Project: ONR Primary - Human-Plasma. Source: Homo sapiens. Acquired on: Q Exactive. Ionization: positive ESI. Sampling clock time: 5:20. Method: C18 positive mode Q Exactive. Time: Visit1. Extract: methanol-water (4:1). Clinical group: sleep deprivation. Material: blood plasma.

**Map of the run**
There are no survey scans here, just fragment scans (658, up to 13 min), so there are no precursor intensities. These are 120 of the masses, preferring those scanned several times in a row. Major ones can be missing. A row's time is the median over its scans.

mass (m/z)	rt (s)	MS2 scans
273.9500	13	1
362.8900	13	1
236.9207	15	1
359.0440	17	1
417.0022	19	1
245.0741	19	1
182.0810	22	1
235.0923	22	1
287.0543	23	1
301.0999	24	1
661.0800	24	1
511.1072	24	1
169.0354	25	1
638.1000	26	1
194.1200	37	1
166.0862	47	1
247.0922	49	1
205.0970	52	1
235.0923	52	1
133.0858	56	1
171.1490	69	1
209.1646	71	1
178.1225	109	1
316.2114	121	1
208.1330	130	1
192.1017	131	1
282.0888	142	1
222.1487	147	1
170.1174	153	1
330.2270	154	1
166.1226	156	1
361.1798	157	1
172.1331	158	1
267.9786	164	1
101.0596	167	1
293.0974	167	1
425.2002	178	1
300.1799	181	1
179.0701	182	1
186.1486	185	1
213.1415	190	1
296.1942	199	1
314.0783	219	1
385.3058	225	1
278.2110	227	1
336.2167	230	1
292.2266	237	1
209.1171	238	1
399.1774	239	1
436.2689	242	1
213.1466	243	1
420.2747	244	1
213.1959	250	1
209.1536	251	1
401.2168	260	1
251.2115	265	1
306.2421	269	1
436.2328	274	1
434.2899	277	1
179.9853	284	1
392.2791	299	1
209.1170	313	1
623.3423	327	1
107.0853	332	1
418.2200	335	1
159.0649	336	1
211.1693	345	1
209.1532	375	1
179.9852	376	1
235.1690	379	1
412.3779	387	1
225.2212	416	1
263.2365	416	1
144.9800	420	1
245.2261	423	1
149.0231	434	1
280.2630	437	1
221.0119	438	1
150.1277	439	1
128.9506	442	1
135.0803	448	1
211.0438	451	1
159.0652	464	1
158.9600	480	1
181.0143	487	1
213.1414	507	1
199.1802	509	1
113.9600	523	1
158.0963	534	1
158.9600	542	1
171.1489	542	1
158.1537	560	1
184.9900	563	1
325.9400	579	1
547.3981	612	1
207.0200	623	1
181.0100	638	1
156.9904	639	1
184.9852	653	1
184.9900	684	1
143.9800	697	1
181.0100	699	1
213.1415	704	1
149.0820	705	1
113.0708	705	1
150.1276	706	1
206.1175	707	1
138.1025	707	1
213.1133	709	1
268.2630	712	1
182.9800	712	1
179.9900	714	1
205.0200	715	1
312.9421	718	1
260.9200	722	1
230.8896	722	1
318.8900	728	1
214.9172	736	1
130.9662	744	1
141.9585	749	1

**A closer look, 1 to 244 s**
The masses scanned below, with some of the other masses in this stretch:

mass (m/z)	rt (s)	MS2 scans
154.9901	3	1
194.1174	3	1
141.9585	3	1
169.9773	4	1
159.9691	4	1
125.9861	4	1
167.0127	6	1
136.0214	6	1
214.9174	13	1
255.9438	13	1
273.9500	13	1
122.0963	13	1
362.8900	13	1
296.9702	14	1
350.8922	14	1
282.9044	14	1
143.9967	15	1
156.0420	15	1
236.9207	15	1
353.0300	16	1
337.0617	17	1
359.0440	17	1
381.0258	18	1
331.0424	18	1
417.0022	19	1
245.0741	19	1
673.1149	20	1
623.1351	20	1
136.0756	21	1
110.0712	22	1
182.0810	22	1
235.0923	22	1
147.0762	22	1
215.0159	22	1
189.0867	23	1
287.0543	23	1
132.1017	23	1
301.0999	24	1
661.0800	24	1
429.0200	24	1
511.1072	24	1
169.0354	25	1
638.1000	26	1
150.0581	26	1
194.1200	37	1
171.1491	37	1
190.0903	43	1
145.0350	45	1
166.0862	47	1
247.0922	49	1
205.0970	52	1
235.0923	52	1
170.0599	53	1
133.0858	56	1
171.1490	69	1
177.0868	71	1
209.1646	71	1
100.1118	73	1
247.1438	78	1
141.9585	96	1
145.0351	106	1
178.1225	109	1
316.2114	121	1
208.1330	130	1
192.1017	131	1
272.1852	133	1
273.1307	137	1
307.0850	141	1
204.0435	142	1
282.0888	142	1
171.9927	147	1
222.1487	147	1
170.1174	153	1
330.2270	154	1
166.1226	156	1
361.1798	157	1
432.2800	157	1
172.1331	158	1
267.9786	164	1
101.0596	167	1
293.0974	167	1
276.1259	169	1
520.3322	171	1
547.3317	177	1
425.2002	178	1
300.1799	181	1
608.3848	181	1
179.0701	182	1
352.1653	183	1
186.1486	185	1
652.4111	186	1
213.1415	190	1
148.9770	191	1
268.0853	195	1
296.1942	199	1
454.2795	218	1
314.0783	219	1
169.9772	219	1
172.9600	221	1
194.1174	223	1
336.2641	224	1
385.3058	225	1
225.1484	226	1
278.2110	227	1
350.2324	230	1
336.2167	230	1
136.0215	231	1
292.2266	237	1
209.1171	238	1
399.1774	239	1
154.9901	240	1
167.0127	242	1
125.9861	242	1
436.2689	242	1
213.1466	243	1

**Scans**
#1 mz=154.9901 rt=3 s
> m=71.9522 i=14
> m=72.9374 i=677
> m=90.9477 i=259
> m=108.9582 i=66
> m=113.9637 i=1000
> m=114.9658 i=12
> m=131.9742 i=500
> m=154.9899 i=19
Likely inorganic or metal-containing ion.

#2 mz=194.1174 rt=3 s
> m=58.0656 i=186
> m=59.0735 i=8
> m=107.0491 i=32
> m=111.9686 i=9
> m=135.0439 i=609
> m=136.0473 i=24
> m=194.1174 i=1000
Precursor loses C3H9N to 135.0439. Tentatively (4-carboxyphenyl)methyl-trimethylazanium, C[N+](C)(C)Cc1ccc(C(=O)O)cc1 or a related isomer (C11H16NO2, [M]+).
Structure candidates for C11H16NO2 [M]+, most likely first: (4-carboxyphenyl)methyl-trimethylazanium, C[N+](C)(C)Cc1ccc(C(=O)O)cc1: 35%; (3-carboxyphenyl)methyl-trimethylazanium, C[N+](C)(C)Cc1cccc(C(=O)O)c1: 6%; none of these: 59%

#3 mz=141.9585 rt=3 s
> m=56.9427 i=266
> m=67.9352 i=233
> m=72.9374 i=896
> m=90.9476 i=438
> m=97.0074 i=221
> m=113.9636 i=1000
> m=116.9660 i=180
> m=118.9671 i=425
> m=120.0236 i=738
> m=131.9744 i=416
Likely inorganic or metal-containing ion.

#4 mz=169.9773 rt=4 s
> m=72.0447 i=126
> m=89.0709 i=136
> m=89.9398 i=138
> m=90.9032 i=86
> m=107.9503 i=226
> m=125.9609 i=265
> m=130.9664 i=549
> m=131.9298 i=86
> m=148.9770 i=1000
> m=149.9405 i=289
Likely inorganic or metal-containing ion.

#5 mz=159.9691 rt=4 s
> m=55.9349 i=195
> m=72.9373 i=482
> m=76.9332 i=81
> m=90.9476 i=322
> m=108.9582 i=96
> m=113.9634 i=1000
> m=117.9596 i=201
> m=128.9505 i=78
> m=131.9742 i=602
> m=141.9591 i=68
Likely inorganic or metal-containing ion.

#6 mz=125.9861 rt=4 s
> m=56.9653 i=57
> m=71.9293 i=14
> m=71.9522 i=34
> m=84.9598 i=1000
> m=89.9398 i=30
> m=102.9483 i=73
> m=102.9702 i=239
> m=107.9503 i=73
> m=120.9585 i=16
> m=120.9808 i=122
Likely inorganic or metal-containing ion.

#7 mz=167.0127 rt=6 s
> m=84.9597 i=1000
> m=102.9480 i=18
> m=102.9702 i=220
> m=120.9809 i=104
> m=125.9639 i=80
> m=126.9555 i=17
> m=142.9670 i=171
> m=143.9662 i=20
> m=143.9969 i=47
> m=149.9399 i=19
Likely inorganic or metal-containing ion.

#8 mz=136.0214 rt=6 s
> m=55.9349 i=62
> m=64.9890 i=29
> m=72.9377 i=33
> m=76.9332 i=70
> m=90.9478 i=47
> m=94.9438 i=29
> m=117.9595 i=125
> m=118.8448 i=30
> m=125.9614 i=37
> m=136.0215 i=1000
Likely inorganic or metal-containing ion.

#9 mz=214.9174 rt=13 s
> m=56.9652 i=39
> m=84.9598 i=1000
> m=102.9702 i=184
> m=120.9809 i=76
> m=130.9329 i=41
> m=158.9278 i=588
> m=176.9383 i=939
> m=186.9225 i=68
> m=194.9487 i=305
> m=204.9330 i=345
Likely inorganic or metal-containing ion.

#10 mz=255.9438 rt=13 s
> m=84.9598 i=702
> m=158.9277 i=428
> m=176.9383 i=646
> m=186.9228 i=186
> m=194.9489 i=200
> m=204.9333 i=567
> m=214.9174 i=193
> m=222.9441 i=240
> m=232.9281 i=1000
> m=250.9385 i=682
Likely inorganic or metal-containing ion.

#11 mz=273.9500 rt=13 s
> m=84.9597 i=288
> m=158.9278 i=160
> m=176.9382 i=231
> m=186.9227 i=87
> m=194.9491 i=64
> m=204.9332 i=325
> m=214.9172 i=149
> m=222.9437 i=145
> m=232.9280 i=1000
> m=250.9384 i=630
Likely inorganic or metal-containing ion.

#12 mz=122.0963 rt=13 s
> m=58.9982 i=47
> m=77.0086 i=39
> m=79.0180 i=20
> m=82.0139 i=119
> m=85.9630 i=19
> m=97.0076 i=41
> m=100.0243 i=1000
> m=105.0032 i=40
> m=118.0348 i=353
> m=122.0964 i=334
Tentative composition C8H12N+. Much of the strong signal is not assigned to this ion.

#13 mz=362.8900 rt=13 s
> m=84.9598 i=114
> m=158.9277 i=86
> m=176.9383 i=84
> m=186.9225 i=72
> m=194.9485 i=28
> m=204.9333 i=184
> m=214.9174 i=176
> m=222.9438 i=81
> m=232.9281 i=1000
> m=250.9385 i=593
Likely inorganic or metal-containing ion.

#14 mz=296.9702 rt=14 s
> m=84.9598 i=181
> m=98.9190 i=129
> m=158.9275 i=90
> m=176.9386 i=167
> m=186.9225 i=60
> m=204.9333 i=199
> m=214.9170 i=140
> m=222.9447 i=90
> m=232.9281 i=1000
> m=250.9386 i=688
Likely inorganic or metal-containing ion.

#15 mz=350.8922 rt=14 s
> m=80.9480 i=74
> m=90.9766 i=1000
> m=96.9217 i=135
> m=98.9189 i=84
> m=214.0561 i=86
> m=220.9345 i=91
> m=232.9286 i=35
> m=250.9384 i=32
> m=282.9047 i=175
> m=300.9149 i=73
Likely inorganic or metal-containing ion.

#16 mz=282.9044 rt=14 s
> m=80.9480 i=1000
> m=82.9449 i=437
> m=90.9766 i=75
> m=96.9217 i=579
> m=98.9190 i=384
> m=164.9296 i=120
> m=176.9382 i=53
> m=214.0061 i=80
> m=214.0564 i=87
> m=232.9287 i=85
Likely inorganic or metal-containing ion.

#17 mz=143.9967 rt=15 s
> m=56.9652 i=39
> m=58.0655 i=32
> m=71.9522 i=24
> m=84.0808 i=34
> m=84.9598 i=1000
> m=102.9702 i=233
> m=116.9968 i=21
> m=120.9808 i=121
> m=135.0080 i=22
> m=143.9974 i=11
Likely inorganic or metal-containing ion.

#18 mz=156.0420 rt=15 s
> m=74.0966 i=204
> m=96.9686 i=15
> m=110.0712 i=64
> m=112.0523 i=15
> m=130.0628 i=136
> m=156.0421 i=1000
Likely inorganic or metal-containing ion. This scan alone may not settle the call.

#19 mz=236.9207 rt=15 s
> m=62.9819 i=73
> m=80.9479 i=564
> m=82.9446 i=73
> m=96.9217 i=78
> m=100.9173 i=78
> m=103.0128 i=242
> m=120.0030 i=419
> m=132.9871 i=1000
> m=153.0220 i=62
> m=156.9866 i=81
Likely inorganic or metal-containing ion.

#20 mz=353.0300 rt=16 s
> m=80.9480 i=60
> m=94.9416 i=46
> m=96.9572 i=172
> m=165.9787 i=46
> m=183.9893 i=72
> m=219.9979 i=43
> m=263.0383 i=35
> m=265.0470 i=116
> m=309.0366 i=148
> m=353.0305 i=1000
Probably not a sample metabolite as such: calcium adduct ion, CaC13H12N3O5Na+.

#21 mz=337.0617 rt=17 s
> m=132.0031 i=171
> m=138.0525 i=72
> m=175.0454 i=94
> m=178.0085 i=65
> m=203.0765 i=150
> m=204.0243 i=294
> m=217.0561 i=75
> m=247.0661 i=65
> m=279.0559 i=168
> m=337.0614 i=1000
Tentative formulas, best first: C12H18ClN2O5S+, score 0.09.

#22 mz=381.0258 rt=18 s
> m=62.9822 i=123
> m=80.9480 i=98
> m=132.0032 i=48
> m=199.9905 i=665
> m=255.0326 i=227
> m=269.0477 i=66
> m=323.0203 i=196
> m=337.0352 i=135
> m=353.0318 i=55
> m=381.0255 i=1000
Precursor loses CO2 to 337.0352. Tentative composition C14H10ClF4N2O4+.
Structure candidates for C14H9ClF4N2O4 [M+H]+, most likely first: flufenpyr, Cc1c(C(F)(F)F)cnn(-c2cc(OCC(=O)O)c(Cl)cc2F)c1=O: 23%; none of these: 77%

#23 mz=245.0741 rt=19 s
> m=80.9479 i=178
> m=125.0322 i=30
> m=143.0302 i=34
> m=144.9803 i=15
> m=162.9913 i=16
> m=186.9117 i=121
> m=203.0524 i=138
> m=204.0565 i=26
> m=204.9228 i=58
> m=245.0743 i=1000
Tentative composition C7H14N2NaO6+. This ion alone may not settle the call.

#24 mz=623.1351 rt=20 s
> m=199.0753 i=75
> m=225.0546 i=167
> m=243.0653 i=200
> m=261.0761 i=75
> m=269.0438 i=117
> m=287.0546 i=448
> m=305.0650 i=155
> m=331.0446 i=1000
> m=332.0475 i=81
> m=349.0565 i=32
Tentative formulas, best first: C29H28NaO14+, score 0.14.

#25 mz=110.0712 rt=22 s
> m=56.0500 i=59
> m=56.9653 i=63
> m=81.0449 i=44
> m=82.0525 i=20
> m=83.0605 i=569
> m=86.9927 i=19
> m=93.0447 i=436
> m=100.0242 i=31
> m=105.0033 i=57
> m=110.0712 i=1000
Precursor loses NH3 to 93.0447, HCN to 83.0605. Peaks explained: 93.0447 C5H5N2+, 83.0605 C4H7N2+, 81.0449 C4H5N2+, 56.0500 C3H6N+. Likely formula C5H7N3 ([M+H]+, ion C5H8N3+).
Structure candidates for C5H7N3 [M+H]+, most likely first: 2-(1H-imidazol-5-yl)ethenamine, NC=Cc1cnc[nH]1: 7%; 3,4-diaminopyridine, N=c1cc[nH]cc1N: 4%; none of these: 89%

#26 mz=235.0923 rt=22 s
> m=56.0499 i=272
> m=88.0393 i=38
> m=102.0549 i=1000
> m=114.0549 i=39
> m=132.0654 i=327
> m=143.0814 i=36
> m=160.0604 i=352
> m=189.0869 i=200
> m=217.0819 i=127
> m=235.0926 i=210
Precursor loses H2O to 217.0819, CH2O2 to 189.0869, C2H5NO2 to 160.0604. Assigned product ions: 160.0604 C6H10NO4+, 132.0654 C5H10NO3+, 102.0549 C4H8NO2+. Likely Ethylenediaminetriacetic acid, O=C(O)CNCCN(CC(=O)O)CC(=O)O (C8H14N2O6, [M+H]+). Class: Carboxylic acids and derivatives.
Structure candidates for C8H14N2O6 [M+H]+, most likely first: Ethylenediaminetriacetic acid, O=C(O)CNCCN(CC(=O)O)CC(=O)O: 71%; none of these: 29%

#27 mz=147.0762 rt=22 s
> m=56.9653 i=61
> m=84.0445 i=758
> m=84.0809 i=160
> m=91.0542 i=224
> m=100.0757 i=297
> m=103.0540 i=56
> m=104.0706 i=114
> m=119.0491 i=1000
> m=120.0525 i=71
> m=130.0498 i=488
Precursor loses NH3 to 130.0498, HNCO to 104.0706. Assigned product ions: 130.0498 C5H8NO3+, 104.0706 C4H10NO2+, 84.0445 C4H6NO+. Composition C5H11N2O3+; not identified further.

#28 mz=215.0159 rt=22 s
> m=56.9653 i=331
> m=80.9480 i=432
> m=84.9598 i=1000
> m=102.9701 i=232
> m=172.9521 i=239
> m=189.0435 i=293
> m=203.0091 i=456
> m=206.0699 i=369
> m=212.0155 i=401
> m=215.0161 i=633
Unknown.

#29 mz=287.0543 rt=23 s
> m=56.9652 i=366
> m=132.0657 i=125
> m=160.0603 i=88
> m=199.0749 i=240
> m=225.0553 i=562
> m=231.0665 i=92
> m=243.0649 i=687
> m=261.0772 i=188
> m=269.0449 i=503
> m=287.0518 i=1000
Precursor loses H2O to 269.0449, CO2 to 243.0649. Fragments with one fitting formula: 160.0603 C6H10NO4+, 132.0657 C5H10NO3+.

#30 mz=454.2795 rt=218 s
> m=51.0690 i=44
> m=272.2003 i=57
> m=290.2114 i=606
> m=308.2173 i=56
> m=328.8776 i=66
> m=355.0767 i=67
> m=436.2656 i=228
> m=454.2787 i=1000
Tentative composition C24H40NO7+. This scan alone may not settle the call.

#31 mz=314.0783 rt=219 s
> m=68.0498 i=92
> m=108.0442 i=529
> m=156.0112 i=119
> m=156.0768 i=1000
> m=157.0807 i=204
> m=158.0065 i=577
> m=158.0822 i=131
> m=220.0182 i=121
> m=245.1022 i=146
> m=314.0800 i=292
Fragments with one fitting formula: 156.0768 C6H10N3O2+, 108.0442 C6H6NO+, 68.0498 C4H6N+.

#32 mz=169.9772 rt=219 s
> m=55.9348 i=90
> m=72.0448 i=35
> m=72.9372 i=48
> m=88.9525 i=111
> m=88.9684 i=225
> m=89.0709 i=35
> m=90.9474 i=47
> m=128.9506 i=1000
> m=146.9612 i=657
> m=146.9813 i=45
Likely inorganic or metal-containing ion.

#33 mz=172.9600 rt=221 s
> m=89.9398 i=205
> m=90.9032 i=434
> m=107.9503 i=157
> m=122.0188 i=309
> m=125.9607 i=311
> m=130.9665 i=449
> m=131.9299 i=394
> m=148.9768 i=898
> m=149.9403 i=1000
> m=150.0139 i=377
Likely inorganic or metal-containing ion.

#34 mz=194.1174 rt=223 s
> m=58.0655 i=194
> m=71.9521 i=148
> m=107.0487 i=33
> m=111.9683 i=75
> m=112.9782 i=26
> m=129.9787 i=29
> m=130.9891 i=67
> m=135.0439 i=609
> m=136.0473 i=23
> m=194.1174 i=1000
Precursor loses C3H9N to 135.0439. Assigned product ions: 135.0439 C8H7O2+, 107.0487 C7H7O+, 58.0655 C3H8N+. Likely formula C11H16NO2 ([M]+, ion C11H16NO2+).
Structure candidates for C11H16NO2 [M]+, most likely first: (4-carboxyphenyl)methyl-trimethylazanium, C[N+](C)(C)Cc1ccc(C(=O)O)cc1: 48%; (3-carboxyphenyl)methyl-trimethylazanium, C[N+](C)(C)Cc1cccc(C(=O)O)c1: 3%; none of these: 49%

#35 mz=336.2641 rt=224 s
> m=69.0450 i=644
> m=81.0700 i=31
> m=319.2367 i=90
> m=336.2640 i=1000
Precursor loses NH3 to 319.2367. Likely formula C19H33N3O2 ([M+H]+, ion C19H34N3O2+).
Structure candidates for C19H33N3O2 [M+H]+, most likely first: NC(=O)CCCCCCCCCCCCCCC(=O)n1ccnc1 (in silico): 12%; 11-amino-4-(1H-pyrrol-2-ylamino)pentadec-2-enoic acid, CCCCC(N)CCCCCCC(C=CC(=O)O)Nc1ccc[nH]1: 4%; none of these: 84%

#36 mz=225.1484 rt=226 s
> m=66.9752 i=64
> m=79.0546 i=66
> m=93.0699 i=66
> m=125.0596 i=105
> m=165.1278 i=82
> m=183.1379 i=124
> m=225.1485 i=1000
Precursor loses C2H2O to 183.1379, C2H4O2 to 165.1278. Likely formula C13H20O3 ([M+H]+, ion C13H21O3+).
Structure candidates for C13H20O3 [M+H]+, most likely first: (5-pentyl-4,5-dihydrooxepin-3-yl) acetate, CCCCCC1C=COC=C(OC(C)=O)C1: 17%; 2-acetyl-3-pentylcyclohexane-1,4-dione, CCCCCC1C(=O)CCC(=O)C1C(C)=O: 5%; none of these: 78%

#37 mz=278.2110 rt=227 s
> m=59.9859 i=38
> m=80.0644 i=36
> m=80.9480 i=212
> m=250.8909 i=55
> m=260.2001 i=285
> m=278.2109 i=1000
Precursor loses H2O to 260.2001. Likely formula C17H27NO2 ([M+H]+, ion C17H28NO2+).

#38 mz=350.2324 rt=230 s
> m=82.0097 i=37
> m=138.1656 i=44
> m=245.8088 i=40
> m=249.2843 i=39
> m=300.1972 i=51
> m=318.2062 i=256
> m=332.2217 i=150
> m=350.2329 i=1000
Precursor loses H2O to 332.2217, CH4O to 318.2062. Composition C20H32NO4+; not identified further. This scan alone may not settle the call.
Structure candidates for C20H31NO4 [M+H]+, most likely first: CC12CCC3C4(C)CCCC(C)(C(=O)O)C4CC(O)C3(CC(=O)N1)C2: 15%; CC12CC3(CCC4C(C)(C(=O)O)CCCC4(C)C3CC1O)CC(=O)N2: 13%; none of these: 72%

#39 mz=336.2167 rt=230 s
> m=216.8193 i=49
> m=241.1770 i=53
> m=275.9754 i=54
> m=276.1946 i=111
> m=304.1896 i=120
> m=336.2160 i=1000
Precursor loses CH4O to 304.1896, C2H4O2 to 276.1946. Likely formula C19H29NO4 ([M+H]+, ion C19H30NO4+).

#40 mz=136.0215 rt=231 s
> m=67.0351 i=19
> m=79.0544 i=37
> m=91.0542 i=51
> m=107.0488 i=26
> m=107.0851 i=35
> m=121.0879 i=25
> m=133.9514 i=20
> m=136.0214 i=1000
Tentative composition C7H6NS+.

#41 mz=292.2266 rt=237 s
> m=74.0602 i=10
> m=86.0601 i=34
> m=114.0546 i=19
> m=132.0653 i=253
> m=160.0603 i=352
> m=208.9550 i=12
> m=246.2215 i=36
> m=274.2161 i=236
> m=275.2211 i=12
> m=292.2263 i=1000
Precursor loses H2O to 274.2161, CH2O2 to 246.2215. Tentative composition C18H30NO2+.

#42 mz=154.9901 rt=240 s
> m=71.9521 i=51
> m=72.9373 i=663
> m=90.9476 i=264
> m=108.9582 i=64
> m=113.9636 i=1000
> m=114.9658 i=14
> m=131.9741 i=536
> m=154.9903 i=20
Likely inorganic or metal-containing ion.

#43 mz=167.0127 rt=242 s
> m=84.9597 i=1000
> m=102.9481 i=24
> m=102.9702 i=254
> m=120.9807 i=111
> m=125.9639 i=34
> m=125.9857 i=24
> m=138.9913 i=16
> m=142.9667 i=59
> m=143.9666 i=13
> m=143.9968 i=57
Likely inorganic or metal-containing ion.

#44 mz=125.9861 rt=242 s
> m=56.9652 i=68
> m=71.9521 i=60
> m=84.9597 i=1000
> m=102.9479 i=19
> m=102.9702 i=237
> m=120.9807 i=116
Probably not a sample metabolite as such: calcium adduct ion, CaC3H4NO2+.

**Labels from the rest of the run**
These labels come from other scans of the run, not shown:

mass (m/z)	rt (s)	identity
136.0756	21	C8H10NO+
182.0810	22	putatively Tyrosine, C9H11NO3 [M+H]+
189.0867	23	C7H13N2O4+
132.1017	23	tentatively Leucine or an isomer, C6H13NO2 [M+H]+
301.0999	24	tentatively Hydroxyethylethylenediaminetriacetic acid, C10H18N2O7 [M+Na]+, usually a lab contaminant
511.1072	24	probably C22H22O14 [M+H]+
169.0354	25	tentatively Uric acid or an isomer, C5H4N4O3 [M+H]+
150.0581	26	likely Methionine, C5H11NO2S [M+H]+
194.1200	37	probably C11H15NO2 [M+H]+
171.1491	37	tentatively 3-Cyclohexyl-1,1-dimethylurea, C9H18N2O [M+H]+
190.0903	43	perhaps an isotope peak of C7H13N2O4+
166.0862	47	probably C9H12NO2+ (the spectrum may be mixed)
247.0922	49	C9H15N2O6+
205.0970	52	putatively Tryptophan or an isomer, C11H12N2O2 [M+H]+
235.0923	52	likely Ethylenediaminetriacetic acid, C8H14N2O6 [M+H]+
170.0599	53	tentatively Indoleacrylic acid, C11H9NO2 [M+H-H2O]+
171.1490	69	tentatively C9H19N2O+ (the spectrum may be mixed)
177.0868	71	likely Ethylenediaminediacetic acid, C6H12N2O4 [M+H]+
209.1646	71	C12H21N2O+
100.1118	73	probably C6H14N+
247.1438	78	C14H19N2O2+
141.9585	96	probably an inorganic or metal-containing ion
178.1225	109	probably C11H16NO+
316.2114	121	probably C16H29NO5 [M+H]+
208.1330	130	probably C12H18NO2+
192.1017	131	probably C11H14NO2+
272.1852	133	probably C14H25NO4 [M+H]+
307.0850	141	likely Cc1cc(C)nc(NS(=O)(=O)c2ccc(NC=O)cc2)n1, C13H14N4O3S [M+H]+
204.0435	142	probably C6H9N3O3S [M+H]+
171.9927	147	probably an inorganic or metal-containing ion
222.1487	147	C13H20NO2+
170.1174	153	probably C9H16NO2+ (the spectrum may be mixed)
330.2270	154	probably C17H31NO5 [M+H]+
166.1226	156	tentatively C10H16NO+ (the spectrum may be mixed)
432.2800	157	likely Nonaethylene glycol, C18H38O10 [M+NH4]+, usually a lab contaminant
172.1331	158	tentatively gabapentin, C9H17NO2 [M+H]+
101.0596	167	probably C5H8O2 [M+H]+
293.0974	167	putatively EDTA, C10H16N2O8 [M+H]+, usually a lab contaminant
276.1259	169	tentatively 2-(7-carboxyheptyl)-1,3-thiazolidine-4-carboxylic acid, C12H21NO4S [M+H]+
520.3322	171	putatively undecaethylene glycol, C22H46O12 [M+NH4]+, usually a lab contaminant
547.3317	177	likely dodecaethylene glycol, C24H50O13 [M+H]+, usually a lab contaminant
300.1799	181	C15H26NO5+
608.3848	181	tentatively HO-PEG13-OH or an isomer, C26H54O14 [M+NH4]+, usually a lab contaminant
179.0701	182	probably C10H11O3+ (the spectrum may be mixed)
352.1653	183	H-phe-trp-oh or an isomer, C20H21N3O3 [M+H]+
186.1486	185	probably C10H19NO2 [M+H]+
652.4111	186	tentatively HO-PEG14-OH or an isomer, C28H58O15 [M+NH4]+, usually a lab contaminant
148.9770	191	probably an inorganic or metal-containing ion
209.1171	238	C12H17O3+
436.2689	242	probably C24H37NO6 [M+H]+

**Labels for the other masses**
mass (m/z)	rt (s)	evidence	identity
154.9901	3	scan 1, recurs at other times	probably an inorganic or metal-containing ion (perhaps background, or a peak's tail)
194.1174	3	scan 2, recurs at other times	tentatively (4-carboxyphenyl)methyl-trimethylazanium or an isomer, C11H16NO2 [M]+, usually a lab contaminant (perhaps background, or a peak's tail)
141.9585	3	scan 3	probably an inorganic or metal-containing ion
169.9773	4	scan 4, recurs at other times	probably an inorganic or metal-containing ion (perhaps background, or a peak's tail)
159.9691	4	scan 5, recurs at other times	probably an inorganic or metal-containing ion (perhaps background, or a peak's tail)
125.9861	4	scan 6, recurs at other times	probably an inorganic or metal-containing ion (perhaps background, or a peak's tail)
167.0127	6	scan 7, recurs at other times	probably an inorganic or metal-containing ion (perhaps background, or a peak's tail)
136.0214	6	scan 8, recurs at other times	probably an inorganic or metal-containing ion (perhaps background, or a peak's tail)
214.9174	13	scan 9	probably an inorganic or metal-containing ion
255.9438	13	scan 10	probably an inorganic or metal-containing ion
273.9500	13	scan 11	probably an inorganic or metal-containing ion
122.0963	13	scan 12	tentatively C8H12N+ (the spectrum may be mixed)
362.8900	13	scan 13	probably an inorganic or metal-containing ion
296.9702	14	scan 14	probably an inorganic or metal-containing ion
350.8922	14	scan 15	probably an inorganic or metal-containing ion
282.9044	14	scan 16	probably an inorganic or metal-containing ion
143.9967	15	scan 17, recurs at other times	probably an inorganic or metal-containing ion (perhaps background, or a peak's tail)
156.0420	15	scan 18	probably an inorganic or metal-containing ion
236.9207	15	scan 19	probably an inorganic or metal-containing ion
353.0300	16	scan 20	probably a calcium adduct ion
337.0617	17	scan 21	unknown
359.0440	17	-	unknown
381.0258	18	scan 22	tentatively C14H10ClF4N2O4+
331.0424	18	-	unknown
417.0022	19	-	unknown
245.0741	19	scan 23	tentatively C7H14N2NaO6+
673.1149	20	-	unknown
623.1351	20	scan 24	unknown
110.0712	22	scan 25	probably C5H7N3 [M+H]+
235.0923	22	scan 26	likely Ethylenediaminetriacetic acid, C8H14N2O6 [M+H]+
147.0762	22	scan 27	probably C5H11N2O3+
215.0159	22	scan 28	unknown
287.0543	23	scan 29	unknown
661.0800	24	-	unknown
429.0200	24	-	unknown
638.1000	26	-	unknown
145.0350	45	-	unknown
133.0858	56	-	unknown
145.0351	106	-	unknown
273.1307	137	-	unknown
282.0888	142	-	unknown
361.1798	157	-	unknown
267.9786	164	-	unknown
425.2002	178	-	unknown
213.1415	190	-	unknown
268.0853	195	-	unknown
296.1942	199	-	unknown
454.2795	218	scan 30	tentatively C24H40NO7+
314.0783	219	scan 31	unknown
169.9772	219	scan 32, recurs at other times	probably an inorganic or metal-containing ion (perhaps background, or a peak's tail)
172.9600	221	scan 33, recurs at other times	probably an inorganic or metal-containing ion (perhaps background, or a peak's tail)
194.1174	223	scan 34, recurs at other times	probably C11H16NO2 [M]+ (perhaps background, or a peak's tail)
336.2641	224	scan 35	probably C19H33N3O2 [M+H]+
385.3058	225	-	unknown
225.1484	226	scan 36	probably C13H20O3 [M+H]+
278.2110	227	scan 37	probably C17H27NO2 [M+H]+
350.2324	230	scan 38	probably C20H32NO4+
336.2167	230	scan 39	probably C19H29NO4 [M+H]+
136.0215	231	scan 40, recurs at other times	tentatively C7H6NS+ (perhaps background, or a peak's tail)
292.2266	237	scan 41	tentatively C18H30NO2+
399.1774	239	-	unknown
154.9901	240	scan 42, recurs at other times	probably an inorganic or metal-containing ion (perhaps background, or a peak's tail)
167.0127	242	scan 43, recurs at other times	probably an inorganic or metal-containing ion (perhaps background, or a peak's tail)
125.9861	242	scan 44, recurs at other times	probably a calcium adduct ion (perhaps background, or a peak's tail)
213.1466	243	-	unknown